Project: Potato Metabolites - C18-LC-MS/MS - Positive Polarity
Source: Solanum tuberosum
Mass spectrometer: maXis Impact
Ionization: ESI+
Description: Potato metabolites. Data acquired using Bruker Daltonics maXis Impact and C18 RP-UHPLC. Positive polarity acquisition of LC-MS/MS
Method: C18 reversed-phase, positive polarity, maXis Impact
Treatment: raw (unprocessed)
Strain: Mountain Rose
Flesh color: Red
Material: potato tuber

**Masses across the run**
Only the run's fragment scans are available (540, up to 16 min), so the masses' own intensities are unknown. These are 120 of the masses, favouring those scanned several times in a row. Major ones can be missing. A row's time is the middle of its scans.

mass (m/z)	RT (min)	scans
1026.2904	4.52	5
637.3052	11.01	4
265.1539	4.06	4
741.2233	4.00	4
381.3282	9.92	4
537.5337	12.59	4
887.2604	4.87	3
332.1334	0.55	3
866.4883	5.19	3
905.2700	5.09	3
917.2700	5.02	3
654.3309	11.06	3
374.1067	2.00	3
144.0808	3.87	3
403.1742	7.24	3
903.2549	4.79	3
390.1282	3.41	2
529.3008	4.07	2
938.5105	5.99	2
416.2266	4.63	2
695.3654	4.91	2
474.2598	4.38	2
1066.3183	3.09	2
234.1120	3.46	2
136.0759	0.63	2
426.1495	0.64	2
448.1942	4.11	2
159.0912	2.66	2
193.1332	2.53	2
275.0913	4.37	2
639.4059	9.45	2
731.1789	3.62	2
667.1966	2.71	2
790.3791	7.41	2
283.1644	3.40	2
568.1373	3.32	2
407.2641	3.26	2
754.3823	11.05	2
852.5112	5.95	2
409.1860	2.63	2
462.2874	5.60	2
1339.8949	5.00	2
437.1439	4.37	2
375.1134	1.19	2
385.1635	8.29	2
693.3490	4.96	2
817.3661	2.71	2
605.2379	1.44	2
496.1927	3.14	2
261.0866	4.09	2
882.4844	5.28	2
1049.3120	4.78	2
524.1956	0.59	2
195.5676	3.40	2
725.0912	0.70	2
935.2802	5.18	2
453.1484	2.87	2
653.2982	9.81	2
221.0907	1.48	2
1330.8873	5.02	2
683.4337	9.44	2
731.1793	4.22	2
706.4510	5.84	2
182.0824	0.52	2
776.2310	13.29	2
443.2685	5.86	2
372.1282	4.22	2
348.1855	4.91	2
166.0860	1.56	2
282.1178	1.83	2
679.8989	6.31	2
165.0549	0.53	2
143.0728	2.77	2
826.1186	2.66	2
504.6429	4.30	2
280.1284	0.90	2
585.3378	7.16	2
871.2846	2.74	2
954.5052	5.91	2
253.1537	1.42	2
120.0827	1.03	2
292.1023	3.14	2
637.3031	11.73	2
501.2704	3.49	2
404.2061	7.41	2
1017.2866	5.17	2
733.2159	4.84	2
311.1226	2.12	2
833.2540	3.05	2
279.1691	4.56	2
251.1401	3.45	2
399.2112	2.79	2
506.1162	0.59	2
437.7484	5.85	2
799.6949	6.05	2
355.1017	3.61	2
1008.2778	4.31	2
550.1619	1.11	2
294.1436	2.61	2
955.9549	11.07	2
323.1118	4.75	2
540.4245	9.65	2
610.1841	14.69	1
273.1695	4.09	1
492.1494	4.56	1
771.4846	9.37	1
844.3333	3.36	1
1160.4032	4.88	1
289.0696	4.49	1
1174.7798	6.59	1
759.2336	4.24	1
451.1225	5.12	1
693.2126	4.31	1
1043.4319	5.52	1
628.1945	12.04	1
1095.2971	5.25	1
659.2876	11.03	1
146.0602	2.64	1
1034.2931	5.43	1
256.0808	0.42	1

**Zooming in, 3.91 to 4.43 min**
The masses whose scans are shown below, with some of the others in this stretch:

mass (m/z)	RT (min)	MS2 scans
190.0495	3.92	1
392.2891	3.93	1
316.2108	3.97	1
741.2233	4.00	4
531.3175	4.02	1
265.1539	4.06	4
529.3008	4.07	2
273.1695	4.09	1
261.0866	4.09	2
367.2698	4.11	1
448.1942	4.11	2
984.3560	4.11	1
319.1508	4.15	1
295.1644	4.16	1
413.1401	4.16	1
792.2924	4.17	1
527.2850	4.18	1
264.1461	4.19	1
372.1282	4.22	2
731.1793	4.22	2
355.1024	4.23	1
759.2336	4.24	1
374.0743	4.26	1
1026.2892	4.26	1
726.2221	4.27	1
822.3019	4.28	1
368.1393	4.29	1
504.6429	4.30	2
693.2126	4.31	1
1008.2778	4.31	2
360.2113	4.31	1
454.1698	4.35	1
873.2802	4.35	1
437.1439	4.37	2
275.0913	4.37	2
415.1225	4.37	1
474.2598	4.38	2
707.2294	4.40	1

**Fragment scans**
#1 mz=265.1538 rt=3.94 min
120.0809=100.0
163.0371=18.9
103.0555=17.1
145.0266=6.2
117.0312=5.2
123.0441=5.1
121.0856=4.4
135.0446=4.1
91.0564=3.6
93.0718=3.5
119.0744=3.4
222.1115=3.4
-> [M+H]+ of C14H20N2O3; a weak lead is Phenylalanylvaline, CC(C)C(NC(=O)C(N)Cc1ccccc1)C(=O)O or something close to it. This scan alone may not settle the call.

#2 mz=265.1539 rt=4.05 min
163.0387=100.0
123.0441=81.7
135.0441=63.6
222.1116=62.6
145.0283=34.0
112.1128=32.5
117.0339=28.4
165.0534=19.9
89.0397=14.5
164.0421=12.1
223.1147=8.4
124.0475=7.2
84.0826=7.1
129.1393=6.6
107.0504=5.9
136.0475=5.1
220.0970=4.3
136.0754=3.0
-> Likely formula C14H20N2O3 ([M+H]+, ion C14H21N2O3+).
Candidates for C14H20N2O3 [M+H]+, with the chance of each: N-(5-aminopentyl)-3-(3,4-dihydroxyphenyl)prop-2-enamide, NCCCCCNC(=O)C=Cc1ccc(O)c(O)c1 (in silico), p=15%; none of these, p=85%

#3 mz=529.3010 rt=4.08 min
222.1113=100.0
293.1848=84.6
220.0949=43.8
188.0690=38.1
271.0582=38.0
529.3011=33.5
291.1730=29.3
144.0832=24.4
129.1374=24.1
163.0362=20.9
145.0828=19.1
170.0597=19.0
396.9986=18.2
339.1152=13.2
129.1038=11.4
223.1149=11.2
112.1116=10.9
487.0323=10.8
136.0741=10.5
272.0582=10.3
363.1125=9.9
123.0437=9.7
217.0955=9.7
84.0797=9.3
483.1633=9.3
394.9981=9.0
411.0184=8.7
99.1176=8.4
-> Ion formula probably C28H41N4O6+.

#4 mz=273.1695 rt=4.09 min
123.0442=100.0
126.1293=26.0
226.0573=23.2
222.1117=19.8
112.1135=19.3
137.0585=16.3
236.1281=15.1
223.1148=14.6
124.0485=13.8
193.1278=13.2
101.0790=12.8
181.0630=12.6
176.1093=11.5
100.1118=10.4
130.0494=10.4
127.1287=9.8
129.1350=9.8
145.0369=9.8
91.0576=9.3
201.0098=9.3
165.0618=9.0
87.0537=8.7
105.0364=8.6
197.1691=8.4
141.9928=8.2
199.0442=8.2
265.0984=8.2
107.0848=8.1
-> Ion formula probably C14H25O5+. This spectrum alone may not be enough to confirm it. Some main peaks are unassigned, so the spectrum may be mixed.

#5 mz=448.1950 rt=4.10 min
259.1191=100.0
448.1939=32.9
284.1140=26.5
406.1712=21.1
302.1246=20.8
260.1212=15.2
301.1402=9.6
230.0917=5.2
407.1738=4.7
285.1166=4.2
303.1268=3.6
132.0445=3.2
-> Tentatively NC1=NC2NCC(CNc3ccc(C(=O)NC(CCC(=O)O)C(=O)O)cc3)NC2C(=O)N1 (C19H25N7O6, [M+H]+).
Candidates for C19H25N7O6 [M+H]+, with the chance of each: NC1=NC2NCC(CNc3ccc(C(=O)NC(CCC(=O)O)C(=O)O)cc3)NC2C(=O)N1, p=59%; none of these, p=41%

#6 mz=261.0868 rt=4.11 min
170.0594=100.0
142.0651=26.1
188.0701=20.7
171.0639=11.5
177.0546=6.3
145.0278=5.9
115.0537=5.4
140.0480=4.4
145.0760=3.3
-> Tentatively O=C(O)C1Cc2c([nH]c3ccccc23)C(C(=O)O)N1 (C13H12N2O4, [M+H]+).
Candidates for C13H12N2O4 [M+H]+, with the chance of each: O=C(O)C1Cc2c([nH]c3ccccc23)C(C(=O)O)N1, p=58%; none of these, p=42%

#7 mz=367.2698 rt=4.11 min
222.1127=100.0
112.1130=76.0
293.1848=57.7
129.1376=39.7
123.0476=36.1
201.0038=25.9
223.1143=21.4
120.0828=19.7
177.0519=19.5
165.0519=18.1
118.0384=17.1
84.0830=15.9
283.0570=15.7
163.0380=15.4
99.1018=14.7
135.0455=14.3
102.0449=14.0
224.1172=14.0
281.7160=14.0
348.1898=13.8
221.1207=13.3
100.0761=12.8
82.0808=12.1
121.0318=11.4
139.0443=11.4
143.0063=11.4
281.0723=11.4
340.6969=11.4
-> Assigned ions: 293.1848 C16H25N2O3+, 222.1127 C12H16NO3+, 112.1130 C7H14N+. Likely formula C19H34N4O3 ([M+H]+, ion C19H35N4O3+).

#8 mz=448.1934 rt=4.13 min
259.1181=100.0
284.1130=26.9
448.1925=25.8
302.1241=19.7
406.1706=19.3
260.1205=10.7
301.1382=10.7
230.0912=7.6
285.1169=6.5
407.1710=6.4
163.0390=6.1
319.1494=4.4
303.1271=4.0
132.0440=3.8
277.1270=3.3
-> Assigned ions: 406.1706 C18H24N5O6+, 302.1241 C14H16N5O3+, 163.0390 C9H7O3+. Tentatively NC1=NC2NCC(CNc3ccc(C(=O)NC(CCC(=O)O)C(=O)O)cc3)NC2C(=O)N1 (C19H25N7O6, [M+H]+). Likely class: Carboxylic acids and derivatives.
Candidates for C19H25N7O6 [M+H]+, with the chance of each: NC1=NC2NCC(CNc3ccc(C(=O)NC(CCC(=O)O)C(=O)O)cc3)NC2C(=O)N1, p=58%; none of these, p=42%

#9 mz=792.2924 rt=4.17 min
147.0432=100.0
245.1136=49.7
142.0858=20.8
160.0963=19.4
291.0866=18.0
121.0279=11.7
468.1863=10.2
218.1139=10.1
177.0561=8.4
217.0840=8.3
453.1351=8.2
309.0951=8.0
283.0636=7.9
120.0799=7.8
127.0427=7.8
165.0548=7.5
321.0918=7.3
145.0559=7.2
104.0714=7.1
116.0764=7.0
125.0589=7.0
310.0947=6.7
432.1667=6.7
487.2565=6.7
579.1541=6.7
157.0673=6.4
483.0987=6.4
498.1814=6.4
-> Precursor loses C12H20O10 to 468.1863. Ion formula probably C34H50NO20+. This scan alone may not settle the call.

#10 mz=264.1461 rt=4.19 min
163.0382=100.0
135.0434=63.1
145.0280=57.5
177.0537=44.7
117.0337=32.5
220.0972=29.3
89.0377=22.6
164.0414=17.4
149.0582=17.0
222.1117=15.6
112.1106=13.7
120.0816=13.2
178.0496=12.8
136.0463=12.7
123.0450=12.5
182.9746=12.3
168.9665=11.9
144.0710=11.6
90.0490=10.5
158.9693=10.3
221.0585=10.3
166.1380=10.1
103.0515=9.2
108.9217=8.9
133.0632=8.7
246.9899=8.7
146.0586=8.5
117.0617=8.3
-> By mass alone: 120.0816 C8H10N+, 89.0377 C7H5+.

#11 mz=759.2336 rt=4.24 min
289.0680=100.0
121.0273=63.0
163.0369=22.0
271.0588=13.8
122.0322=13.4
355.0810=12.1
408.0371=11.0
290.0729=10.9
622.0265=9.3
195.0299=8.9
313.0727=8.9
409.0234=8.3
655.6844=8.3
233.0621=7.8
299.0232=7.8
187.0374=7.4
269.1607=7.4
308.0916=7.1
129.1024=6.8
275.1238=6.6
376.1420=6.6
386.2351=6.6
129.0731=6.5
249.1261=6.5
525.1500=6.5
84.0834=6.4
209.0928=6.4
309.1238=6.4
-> Ion formula probably C33H43O20+. This scan alone may not settle the call.

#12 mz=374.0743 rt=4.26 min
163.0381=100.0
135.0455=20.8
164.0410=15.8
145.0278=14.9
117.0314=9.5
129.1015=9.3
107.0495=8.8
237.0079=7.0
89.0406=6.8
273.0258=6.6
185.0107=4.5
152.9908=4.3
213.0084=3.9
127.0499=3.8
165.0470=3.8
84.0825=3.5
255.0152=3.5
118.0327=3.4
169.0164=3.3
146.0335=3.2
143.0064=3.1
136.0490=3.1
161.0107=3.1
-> By mass alone: 107.0495 C7H7O+.

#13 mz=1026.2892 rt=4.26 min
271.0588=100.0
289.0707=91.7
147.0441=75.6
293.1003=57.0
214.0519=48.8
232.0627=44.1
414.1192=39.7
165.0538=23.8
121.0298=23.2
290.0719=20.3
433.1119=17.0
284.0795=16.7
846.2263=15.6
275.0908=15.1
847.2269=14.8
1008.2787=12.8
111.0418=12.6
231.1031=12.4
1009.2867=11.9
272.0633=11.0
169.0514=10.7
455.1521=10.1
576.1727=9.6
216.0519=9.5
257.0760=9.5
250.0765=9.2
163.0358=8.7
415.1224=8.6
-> Precursor loses H2O to 1008.2787, C6H12O6 to 846.2263. Ion formula probably C45H56NO24S+. This ion alone may not settle the call.

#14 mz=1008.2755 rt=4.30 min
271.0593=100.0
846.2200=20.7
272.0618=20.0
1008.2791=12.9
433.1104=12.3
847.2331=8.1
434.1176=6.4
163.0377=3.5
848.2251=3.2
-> Precursor loses C6H10O5 to 846.2200. Ion formula probably C45H54NO23S+. This scan alone may not settle the call.

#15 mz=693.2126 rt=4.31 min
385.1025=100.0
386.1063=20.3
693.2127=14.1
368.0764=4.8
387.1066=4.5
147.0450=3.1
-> Tentative formulas, best first: C31H37N2O16+ 0.27.

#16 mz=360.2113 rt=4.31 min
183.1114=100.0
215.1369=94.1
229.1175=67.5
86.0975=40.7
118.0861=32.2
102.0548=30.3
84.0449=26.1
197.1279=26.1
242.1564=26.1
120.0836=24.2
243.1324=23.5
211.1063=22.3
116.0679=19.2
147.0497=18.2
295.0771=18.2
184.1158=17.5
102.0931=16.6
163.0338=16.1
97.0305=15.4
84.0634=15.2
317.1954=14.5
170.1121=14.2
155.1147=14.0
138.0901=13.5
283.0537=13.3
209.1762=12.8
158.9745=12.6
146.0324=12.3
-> Ion formula probably C16H30N3O6+. This scan alone may not settle the call.

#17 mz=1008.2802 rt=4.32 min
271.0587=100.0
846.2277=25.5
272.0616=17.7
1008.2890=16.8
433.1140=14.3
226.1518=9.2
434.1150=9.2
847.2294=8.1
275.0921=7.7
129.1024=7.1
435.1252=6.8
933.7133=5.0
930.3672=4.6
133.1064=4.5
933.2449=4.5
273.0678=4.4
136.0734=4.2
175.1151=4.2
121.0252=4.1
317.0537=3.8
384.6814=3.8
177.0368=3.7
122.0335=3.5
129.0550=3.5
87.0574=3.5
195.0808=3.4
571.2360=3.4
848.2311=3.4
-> Precursor loses C6H10O5 to 846.2277. Ion formula probably C45H54NO23S+.

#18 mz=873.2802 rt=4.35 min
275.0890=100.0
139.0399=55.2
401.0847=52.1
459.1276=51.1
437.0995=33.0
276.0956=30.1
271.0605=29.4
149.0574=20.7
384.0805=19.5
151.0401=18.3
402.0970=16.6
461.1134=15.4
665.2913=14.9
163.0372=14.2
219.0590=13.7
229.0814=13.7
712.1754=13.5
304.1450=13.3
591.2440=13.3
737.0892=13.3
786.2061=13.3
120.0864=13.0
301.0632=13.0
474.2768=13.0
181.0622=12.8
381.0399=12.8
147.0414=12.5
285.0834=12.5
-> Ion formula C42H49O20+; adduct and structure open. This scan alone may not settle the call.

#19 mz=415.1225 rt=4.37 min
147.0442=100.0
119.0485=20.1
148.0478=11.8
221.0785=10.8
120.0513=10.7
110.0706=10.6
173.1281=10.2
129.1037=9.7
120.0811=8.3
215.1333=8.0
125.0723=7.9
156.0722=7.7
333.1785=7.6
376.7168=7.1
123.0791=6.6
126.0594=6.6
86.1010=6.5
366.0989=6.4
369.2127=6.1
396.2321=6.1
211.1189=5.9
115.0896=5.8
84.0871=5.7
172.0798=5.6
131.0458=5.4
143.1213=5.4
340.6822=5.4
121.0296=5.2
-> By mass alone: 120.0811 C8H10N+, 110.0706 C5H8N3+.

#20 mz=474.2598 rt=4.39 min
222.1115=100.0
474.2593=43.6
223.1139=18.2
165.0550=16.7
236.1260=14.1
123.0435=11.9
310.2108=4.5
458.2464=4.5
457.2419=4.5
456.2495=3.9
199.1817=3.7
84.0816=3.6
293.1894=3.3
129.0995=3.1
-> Assigned product ions: 222.1115 C12H16NO3+, 165.0550 C9H9O3+, 123.0435 C7H7O2+. [M+H]+ of C25H35N3O6, probably Di-dihydrocaffeoyl spermidine, O=C(CCc1ccc(O)c(O)c1)NCCCCNCCCNC(=O)CCc1ccc(O)c(O)c1.
Candidates for C25H35N3O6 [M+H]+, with the chance of each: Di-dihydrocaffeoyl spermidine, O=C(CCc1ccc(O)c(O)c1)NCCCCNCCCNC(=O)CCc1ccc(O)c(O)c1, p=76%; NCCCCN(CCCNC(=O)CCc1ccc(O)c(O)c1)C(=O)CCc1ccc(O)c(O)c1, p=6%; NCCCNCCCCN(C(=O)CCc1ccc(O)c(O)c1)C(=O)CCc1ccc(O)c(O)c1, p=3%; NCCCN(CCCCNC(=O)CCc1ccc(O)c(O)c1)C(=O)CCc1ccc(O)c(O)c1, p=3%; none of these, p=12%

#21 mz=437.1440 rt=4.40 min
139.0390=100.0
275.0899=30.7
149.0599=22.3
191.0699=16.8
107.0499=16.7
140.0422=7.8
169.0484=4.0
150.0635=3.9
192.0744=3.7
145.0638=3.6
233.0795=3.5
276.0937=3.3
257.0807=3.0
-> The precursor loses C6H10O5 (an anhydrohexose) to 275.0899, C6H12O6 (a hexose) to 257.0807. Marker ions: 107.0499 hydroxybenzyl. [M+H]+ of C21H24O10; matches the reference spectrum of C1c2c(O)cc(OC3OC(CO)C(O)C(O)C3O)cc2OC(c2ccc(O)cc2)C1O. Regioisomers cannot be ruled out by MS2.

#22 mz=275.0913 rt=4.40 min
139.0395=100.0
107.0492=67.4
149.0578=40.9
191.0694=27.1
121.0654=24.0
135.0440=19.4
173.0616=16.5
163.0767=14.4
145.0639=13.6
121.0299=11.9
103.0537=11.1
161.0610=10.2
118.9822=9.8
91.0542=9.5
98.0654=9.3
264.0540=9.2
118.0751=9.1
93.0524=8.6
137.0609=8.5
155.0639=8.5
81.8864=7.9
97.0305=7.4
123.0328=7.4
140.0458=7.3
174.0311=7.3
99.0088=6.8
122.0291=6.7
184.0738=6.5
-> Tentatively Afzelechin, Oc1ccc(C2Oc3cc(O)cc(O)c3CC2O)cc1 (C15H14O5, [M+H]+). Likely class: Flavonoids.
Candidates for C15H14O5 [M+H]+, with the chance of each: Afzelechin, Oc1ccc(C2Oc3cc(O)cc(O)c3CC2O)cc1, p=58%; 2-(3-hydroxyphenyl)-3,4-dihydro-2H-chromene-3,5,7-triol, Oc1cccc(C2Oc3cc(O)cc(O)c3CC2O)c1 (in silico), p=5%; Apiforol, Oc1ccc(C2CC(O)c3c(O)cc(O)cc3O2)cc1, p=3%; none of these, p=34%

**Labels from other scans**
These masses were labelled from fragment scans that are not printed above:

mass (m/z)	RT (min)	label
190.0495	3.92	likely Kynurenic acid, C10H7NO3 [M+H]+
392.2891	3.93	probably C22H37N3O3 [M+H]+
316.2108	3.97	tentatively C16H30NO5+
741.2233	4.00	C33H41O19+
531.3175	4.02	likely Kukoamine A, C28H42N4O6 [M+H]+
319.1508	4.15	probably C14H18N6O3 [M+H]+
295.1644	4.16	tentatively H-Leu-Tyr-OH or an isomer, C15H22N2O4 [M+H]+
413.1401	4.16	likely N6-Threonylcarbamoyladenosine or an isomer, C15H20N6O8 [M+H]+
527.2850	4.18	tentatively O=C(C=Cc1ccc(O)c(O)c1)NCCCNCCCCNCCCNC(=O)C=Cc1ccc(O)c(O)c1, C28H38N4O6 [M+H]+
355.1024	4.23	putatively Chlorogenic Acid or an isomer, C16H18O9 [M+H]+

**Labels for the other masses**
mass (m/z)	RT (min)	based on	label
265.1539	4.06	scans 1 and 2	tentatively Phenylalanylvaline or an isomer, C14H20N2O3 [M+H]+
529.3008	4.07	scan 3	tentatively C28H41N4O6+
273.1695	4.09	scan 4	tentatively C14H25O5+ (the spectrum may be mixed)
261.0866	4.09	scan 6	tentatively O=C(O)C1Cc2c([nH]c3ccccc23)C(C(=O)O)N1, C13H12N2O4 [M+H]+
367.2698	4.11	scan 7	probably C19H34N4O3 [M+H]+
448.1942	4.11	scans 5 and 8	tentatively NC1=NC2NCC(CNc3ccc(C(=O)NC(CCC(=O)O)C(=O)O)cc3)NC2C(=O)N1, C19H25N7O6 [M+H]+
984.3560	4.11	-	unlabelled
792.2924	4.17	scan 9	tentatively C34H50NO20+
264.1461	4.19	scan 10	unlabelled
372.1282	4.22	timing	probably [M+NH4]+ of the molecule that gives 355.1024 (putatively Chlorogenic Acid or an isomer)
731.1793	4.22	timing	probably [2M+Na]+ of the molecule that gives 355.1024 (putatively Chlorogenic Acid or an isomer)
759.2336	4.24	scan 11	tentatively C33H43O20+
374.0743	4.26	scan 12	unlabelled
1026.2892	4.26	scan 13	tentatively C45H56NO24S+
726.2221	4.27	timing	probably [2M+NH4]+ of the molecule that gives 355.1024 (putatively Chlorogenic Acid or an isomer)
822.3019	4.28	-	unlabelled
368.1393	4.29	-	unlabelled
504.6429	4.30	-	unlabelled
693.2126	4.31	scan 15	unlabelled
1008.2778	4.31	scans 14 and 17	tentatively C45H54NO23S+
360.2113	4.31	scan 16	tentatively C16H30N3O6+
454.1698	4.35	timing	probably [M+NH4]+ of the molecule that gives 437.1439 (C21H24O10)
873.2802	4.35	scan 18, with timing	probably [2M+H]+ of the molecule that gives 437.1439 (C21H24O10)
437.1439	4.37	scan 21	putatively OCC1OC(Oc2cc(O)c3c(c2)OC(c2ccc(O)cc2)C(O)C3)C(O)C(O)C1O or an isomer, C21H24O10 [M+H]+
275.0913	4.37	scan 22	tentatively Afzelechin, C15H14O5 [M+H]+
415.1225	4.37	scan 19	unlabelled
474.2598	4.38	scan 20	likely Di-dihydrocaffeoyl spermidine, C25H35N3O6 [M+H]+
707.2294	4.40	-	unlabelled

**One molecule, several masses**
- At 4.23 min, 4 masses probably come from one molecule, putatively Chlorogenic Acid or an isomer (C16H18O9): 355.1024 [M+H]+, 372.1282 [M+NH4]+, 731.1793 [2M+Na]+ and 726.2221 [2M+NH4]+.
- At 4.37 min, 3 masses probably come from one molecule, putatively OCC1OC(Oc2cc(O)c3c(c2)OC(c2ccc(O)cc2)C(O)C3)C(O)C(O)C1O or an isomer (C21H24O10): 437.1439 [M+H]+, 454.1698 [M+NH4]+ and 873.2802 [2M+H]+.